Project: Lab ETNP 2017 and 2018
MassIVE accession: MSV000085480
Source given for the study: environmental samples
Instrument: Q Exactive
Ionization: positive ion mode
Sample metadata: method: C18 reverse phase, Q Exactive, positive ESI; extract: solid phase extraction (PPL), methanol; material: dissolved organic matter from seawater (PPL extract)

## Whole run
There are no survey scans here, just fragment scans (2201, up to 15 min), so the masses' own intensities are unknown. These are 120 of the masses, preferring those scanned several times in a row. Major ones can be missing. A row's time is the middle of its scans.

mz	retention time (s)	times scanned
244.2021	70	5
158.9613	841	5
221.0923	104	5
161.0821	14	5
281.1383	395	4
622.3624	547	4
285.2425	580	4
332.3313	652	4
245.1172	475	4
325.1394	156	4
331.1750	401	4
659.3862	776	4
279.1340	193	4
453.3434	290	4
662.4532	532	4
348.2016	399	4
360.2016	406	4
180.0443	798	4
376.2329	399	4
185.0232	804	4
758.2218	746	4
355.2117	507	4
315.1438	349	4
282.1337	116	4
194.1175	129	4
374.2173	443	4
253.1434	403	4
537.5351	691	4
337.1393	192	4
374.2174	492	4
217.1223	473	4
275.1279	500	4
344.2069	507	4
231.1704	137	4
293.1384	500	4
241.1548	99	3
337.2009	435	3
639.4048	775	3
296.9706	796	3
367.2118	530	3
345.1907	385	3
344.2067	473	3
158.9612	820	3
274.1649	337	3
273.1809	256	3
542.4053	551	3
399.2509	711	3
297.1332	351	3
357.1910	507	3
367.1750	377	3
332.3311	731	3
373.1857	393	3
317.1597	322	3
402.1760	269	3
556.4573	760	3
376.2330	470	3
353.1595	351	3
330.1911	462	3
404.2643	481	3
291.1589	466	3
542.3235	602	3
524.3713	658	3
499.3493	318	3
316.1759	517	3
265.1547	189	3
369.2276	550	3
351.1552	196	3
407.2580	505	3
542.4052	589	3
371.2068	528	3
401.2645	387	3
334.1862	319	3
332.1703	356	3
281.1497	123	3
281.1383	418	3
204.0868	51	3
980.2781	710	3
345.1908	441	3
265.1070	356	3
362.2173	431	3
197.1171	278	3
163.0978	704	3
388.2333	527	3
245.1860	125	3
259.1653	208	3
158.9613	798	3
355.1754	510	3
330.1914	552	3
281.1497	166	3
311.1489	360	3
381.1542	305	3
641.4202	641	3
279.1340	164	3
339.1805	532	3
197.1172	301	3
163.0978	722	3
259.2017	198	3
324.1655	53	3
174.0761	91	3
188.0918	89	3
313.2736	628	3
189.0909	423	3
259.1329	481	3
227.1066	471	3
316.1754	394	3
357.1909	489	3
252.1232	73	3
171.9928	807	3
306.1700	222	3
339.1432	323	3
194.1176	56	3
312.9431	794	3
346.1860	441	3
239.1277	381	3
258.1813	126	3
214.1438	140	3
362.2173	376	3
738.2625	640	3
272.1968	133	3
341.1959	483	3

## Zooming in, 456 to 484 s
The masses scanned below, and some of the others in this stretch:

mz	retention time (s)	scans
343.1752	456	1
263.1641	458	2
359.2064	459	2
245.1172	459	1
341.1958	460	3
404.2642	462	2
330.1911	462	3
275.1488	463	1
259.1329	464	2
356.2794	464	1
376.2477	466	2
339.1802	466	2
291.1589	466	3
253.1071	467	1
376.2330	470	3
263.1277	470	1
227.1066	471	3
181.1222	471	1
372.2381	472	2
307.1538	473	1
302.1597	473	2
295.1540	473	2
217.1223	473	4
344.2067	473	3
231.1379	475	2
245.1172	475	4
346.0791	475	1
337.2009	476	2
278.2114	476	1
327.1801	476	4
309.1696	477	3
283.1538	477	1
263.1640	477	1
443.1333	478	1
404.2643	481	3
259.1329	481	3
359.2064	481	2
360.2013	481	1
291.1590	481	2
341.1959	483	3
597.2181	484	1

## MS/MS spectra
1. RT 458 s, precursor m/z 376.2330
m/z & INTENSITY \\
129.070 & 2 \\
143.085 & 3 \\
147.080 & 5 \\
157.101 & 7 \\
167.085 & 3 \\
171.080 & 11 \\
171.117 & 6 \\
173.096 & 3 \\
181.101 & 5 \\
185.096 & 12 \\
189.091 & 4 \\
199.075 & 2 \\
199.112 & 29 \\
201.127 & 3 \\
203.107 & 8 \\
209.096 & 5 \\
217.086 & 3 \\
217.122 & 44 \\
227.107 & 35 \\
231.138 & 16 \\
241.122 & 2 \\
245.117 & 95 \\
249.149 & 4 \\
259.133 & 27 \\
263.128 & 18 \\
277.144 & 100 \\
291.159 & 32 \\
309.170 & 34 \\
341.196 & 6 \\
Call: Fragments: 309.170 C17H25O5+, 277.144 C16H21O4+, 245.117 C15H17O3+. C18H34NO7+; most likely C18H30O7 as [M+NH4]+. No structure assigned.

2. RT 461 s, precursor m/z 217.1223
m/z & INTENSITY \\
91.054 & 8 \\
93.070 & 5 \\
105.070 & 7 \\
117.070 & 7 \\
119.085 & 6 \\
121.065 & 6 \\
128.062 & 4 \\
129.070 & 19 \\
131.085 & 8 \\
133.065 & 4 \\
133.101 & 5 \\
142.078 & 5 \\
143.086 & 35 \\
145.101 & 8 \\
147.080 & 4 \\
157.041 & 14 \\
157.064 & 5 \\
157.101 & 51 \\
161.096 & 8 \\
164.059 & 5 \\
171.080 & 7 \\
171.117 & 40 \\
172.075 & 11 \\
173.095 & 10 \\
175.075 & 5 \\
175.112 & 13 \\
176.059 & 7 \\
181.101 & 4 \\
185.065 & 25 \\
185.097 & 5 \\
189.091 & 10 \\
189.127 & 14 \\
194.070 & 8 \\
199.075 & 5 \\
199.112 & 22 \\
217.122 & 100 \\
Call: Fragment formulas: 199.112 C14H15O+, 189.127 C13H17O+, 171.117 C13H15+, 157.101 C12H13+, 143.086 C11H11+, 129.070 C10H9+. Ion formula C14H17O2+; adduct and structure open.

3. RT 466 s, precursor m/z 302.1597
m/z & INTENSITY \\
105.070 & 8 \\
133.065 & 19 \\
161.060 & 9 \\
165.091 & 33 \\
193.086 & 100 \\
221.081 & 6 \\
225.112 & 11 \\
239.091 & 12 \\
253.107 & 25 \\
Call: Assigned product ions: 193.086 C11H13O3+, 165.091 C10H13O2+. C14H24NO6+; most likely C14H20O6 as [M+NH4]+. No structure assigned.
Chance of each structure for C14H20O6 [M+NH4]+:
  0.13 trimethyl (2S,3S)-bicyclo[2.2.2]octane-1,2,3-tricarboxylate, COC(=O)C1C2CCC(C(=O)OC)(CC2)C1C(=O)OC
  0.87 not listed

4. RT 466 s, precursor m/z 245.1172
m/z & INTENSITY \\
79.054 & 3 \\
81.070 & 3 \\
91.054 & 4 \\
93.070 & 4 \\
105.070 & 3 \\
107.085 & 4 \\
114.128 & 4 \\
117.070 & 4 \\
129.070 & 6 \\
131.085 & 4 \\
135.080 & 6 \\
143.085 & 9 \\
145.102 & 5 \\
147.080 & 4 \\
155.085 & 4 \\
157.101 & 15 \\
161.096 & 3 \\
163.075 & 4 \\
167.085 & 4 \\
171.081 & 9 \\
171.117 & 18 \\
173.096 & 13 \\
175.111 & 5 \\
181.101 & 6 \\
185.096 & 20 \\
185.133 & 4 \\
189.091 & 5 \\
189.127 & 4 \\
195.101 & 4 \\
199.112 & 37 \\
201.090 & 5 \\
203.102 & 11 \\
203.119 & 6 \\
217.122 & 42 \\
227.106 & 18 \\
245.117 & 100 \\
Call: Peaks explained: 227.106 C15H15O2+, 217.122 C14H17O2+, 199.112 C14H15O+, 185.096 C13H13O+, 171.117 C13H15+, 157.101 C12H13+. Ion formula C15H17O3+; adduct and structure open. Class: Prenol lipids.

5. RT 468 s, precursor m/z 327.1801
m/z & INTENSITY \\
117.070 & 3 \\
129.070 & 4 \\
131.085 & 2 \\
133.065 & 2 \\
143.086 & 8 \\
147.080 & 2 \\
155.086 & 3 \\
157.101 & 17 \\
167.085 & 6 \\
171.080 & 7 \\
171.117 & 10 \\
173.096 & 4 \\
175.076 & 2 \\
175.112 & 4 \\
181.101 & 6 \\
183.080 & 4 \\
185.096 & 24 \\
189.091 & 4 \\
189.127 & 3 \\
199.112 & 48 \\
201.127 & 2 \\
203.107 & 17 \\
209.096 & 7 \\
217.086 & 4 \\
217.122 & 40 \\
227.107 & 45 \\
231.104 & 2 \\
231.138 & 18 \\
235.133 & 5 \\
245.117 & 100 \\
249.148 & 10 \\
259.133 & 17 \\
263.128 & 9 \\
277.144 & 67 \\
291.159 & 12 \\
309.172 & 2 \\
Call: Ion formula C17H27O6+; adduct and structure open.

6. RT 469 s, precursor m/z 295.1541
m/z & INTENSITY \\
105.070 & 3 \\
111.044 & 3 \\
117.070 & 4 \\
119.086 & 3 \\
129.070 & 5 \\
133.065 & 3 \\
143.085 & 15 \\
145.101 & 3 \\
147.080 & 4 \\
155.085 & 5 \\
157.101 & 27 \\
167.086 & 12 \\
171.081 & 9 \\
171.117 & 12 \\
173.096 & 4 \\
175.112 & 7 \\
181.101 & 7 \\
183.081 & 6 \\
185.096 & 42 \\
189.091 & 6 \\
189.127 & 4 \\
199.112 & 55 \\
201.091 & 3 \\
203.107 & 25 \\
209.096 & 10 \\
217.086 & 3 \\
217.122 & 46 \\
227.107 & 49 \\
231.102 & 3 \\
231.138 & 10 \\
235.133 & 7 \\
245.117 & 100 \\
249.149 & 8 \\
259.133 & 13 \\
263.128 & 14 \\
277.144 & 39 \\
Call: Fragment formulas: 245.117 C15H17O3+, 227.107 C15H15O2+, 199.112 C14H15O+. Ion formula C16H23O5+; adduct and structure open.

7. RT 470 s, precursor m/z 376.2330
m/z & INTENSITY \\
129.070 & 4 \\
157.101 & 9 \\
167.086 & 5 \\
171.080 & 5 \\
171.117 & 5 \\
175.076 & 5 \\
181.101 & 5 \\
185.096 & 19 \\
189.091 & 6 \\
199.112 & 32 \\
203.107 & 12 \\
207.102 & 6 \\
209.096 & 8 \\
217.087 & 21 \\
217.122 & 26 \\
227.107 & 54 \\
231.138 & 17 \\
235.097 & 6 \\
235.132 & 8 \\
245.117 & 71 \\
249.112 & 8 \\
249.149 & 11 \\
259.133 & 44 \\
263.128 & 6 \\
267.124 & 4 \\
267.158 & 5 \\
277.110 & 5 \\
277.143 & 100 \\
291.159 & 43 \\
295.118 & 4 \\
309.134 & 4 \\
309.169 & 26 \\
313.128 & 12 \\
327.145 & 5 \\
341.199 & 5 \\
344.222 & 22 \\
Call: C18H34NO7+; most likely C18H30O7 as [M+NH4]+. No structure assigned.

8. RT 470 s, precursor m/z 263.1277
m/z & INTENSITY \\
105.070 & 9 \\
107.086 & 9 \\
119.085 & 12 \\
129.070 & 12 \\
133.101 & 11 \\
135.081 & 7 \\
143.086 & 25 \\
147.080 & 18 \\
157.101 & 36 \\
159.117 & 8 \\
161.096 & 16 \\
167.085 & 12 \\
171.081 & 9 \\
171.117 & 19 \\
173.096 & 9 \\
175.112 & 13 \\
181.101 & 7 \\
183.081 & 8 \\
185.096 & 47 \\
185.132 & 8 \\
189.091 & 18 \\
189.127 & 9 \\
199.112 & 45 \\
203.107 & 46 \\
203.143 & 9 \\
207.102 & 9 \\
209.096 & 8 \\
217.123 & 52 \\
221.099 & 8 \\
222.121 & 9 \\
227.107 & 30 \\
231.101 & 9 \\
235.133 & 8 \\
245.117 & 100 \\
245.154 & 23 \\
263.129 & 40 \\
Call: Peaks explained: 245.117 C15H17O3+, 217.123 C14H17O2+, 185.096 C13H13O+. Ion formula C15H19O4+; adduct and structure open.

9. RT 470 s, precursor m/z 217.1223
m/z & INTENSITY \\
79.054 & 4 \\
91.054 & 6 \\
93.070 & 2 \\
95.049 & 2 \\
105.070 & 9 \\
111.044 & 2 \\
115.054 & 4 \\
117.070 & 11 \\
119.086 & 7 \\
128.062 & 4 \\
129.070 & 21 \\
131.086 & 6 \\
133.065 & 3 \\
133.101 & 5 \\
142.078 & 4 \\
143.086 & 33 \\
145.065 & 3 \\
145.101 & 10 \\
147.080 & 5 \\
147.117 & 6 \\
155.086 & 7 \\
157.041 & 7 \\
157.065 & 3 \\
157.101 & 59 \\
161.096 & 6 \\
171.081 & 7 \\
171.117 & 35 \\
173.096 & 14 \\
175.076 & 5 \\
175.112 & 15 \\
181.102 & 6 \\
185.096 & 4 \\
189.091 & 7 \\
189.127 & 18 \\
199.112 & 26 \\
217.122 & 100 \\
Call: Ion formula C14H17O2+; adduct and structure open.

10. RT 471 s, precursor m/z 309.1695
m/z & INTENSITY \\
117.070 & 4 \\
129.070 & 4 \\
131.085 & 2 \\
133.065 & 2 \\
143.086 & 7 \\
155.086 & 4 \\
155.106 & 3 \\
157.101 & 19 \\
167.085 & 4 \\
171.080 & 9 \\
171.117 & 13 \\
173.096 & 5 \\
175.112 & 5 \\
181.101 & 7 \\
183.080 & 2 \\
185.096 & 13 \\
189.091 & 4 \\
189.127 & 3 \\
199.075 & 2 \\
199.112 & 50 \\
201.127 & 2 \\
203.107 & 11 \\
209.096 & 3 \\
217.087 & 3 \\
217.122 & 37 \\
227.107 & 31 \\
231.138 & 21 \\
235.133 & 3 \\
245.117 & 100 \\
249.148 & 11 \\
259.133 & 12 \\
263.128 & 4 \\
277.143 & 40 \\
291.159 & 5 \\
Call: Assigned ions: 245.117 C15H17O3+, 199.112 C14H15O+. Ion formula C17H25O5+; adduct and structure open.

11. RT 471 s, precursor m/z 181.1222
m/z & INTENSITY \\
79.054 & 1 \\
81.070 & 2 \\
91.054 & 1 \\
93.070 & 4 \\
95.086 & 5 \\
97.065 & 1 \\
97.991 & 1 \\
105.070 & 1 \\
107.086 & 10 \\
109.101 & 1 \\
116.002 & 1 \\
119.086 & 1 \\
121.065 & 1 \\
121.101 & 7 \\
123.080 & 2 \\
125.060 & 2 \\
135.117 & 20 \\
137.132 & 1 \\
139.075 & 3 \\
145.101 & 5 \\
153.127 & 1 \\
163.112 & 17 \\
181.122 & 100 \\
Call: Level 2: Dihydroactinidiolide | C11H16O2 | [M+H]+ | CC1(C)CCCC2(C)OC(=O)C=C12. Class: Organoheterocyclic compounds / Benzofurans.

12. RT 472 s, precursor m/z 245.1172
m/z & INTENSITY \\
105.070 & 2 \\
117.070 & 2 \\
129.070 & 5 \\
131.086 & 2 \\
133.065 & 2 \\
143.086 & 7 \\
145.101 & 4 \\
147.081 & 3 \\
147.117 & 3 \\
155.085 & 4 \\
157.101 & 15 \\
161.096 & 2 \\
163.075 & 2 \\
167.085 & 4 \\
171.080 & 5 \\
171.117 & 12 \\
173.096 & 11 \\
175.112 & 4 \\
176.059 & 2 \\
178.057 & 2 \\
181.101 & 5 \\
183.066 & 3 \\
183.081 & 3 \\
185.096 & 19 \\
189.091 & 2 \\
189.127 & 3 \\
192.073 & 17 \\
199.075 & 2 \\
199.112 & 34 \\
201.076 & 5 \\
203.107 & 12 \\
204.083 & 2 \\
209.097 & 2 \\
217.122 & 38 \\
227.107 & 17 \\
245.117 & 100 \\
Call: Peaks explained: 217.122 C14H17O2+, 199.112 C14H15O+, 185.096 C13H13O+. Ion formula C15H17O3+; adduct and structure open. Class: Prenol lipids.

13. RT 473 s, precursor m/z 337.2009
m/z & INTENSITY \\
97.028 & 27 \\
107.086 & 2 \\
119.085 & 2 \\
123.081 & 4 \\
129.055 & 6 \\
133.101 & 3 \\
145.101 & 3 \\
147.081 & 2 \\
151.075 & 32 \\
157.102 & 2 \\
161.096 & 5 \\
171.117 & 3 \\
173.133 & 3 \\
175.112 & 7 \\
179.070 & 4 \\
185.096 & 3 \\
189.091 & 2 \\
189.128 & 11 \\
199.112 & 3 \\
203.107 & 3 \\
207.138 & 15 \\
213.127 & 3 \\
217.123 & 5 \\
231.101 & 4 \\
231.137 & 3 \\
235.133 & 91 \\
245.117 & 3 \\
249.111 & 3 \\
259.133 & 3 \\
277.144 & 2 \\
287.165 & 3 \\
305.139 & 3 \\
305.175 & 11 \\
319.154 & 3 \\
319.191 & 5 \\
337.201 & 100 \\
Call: Fragments: 235.133 C14H19O3+, 151.075 C9H11O2+, 97.028 C5H5O2+. Ion formula C19H29O5+; adduct and structure open.

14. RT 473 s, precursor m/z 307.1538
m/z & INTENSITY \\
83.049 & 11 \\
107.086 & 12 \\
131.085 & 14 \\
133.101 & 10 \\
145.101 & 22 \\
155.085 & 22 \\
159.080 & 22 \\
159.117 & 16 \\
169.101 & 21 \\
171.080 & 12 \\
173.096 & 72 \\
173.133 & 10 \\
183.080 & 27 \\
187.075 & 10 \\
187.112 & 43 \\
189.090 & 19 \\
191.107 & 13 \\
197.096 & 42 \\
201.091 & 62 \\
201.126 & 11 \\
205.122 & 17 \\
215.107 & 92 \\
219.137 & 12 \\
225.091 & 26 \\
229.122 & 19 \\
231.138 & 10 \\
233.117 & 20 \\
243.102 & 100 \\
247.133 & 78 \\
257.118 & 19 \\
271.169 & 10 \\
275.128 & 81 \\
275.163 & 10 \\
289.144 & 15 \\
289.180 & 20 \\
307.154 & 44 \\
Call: Assigned product ions: 275.128 C16H19O4+, 247.133 C15H19O3+, 243.102 C15H15O3+, 215.107 C14H15O2+. Ion formula C17H23O5+; adduct and structure open.

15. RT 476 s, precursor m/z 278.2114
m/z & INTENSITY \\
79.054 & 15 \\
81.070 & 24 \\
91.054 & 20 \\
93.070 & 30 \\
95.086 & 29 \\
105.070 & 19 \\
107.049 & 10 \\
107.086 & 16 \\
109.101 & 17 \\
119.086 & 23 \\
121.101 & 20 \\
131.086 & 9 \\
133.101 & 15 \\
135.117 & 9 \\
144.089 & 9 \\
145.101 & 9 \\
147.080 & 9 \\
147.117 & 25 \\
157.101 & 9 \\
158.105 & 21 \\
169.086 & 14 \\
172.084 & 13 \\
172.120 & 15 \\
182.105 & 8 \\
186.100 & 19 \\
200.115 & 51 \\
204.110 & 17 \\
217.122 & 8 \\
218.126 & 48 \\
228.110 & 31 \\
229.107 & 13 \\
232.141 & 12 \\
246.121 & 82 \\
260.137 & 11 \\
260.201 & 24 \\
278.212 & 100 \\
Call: Precursor loses H2O to 260.201. Fragment formulas: 147.117 C11H15+, 95.086 C7H11+, 93.070 C7H9+. Ion formula C17H28NO2+; adduct and structure open.

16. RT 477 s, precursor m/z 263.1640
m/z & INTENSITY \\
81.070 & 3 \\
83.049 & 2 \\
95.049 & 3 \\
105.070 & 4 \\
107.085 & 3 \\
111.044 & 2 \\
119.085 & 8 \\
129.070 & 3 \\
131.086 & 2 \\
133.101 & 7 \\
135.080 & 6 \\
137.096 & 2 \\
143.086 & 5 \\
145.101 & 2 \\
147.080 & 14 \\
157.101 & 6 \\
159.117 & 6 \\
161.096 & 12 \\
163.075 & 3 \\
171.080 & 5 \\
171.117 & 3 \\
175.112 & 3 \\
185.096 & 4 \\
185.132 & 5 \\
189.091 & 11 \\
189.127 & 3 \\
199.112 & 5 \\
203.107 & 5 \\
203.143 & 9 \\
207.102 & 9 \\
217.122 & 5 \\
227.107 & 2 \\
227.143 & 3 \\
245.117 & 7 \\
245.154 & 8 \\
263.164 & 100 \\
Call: Peaks explained: 207.102 C12H15O3+, 189.091 C12H13O2+, 161.096 C11H13O+, 147.080 C10H11O+. Ion formula C16H23O3+; adduct and structure open.

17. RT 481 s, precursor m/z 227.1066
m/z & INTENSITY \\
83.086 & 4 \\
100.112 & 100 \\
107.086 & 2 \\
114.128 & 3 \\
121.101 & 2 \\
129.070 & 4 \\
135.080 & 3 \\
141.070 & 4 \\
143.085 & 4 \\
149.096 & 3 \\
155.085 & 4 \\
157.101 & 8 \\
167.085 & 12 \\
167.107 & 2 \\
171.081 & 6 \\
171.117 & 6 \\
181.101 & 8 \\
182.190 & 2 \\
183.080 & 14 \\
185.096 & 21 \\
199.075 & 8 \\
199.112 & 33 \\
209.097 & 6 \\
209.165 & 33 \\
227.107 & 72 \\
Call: Precursor loses CO to 199.112, C2H2O to 185.096, C2H4O2 to 167.085. Fragment formulas: 199.112 C14H15O+, 185.096 C13H13O+. Ion formula C15H15O2+; adduct and structure open.

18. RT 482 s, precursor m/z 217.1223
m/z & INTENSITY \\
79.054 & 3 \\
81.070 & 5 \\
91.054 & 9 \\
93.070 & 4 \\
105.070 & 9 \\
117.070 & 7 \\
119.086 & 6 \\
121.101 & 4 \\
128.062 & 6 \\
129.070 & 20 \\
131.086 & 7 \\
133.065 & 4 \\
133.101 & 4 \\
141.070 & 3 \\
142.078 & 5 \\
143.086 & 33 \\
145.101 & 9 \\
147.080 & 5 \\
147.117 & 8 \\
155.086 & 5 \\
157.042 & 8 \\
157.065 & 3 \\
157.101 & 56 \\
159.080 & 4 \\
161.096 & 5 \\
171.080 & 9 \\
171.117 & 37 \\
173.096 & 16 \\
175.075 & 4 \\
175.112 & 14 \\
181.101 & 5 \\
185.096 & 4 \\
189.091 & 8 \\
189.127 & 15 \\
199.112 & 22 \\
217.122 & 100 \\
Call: Assigned ions: 199.112 C14H15O+, 171.117 C13H15+, 157.101 C12H13+, 143.086 C11H11+. Ion formula C14H17O2+; adduct and structure open.

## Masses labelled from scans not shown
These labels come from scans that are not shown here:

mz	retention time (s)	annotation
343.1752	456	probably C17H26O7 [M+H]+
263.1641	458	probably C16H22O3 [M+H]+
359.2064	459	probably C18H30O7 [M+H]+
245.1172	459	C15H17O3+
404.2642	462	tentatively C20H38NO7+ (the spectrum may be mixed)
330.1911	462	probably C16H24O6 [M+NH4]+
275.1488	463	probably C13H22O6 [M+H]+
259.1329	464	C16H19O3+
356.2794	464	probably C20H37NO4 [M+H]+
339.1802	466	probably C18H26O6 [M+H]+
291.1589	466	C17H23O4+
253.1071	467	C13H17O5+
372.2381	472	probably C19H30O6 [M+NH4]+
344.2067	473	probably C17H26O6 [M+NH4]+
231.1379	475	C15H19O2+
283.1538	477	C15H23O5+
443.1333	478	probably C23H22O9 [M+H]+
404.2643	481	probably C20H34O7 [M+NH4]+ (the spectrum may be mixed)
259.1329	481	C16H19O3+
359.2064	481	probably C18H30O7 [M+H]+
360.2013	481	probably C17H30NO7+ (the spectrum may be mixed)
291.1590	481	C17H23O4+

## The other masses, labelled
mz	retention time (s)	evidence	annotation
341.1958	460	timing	probably [M+H-H2O]+ of the molecule that gives 359.2064 (C18H30O7)
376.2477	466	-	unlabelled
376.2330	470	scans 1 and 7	probably C18H30O7 [M+NH4]+
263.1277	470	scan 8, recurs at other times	C15H19O4+ (perhaps background, or a peak's tail)
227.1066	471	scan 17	probably C15H15O2+
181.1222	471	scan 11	putatively Dihydroactinidiolide, C11H16O2 [M+H]+
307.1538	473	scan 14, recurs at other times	C17H23O5+ (perhaps background, or a peak's tail)
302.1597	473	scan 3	probably C14H20O6 [M+NH4]+
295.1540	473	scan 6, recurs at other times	C16H23O5+ (perhaps background, or a peak's tail)
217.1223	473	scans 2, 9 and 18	C14H17O2+
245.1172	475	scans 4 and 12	C15H17O3+
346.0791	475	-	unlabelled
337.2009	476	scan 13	C19H29O5+
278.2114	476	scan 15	probably C17H28NO2+
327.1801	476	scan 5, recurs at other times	C17H27O6+ (perhaps background, or a peak's tail)
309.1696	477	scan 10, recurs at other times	C17H25O5+ (perhaps background, or a peak's tail)
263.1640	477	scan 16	C16H23O3+
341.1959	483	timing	probably [M+H-H2O]+ of the molecule that gives 359.2064 (C18H30O7)
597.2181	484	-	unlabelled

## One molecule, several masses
- At 459 s, 2 masses probably come from one molecule, C18H30O7: 359.2064 [M+H]+ and 341.1958 [M+H-H2O]+.
- At 481 s, 2 masses probably come from one molecule, C18H30O7: 359.2064 [M+H]+ and 341.1959 [M+H-H2O]+.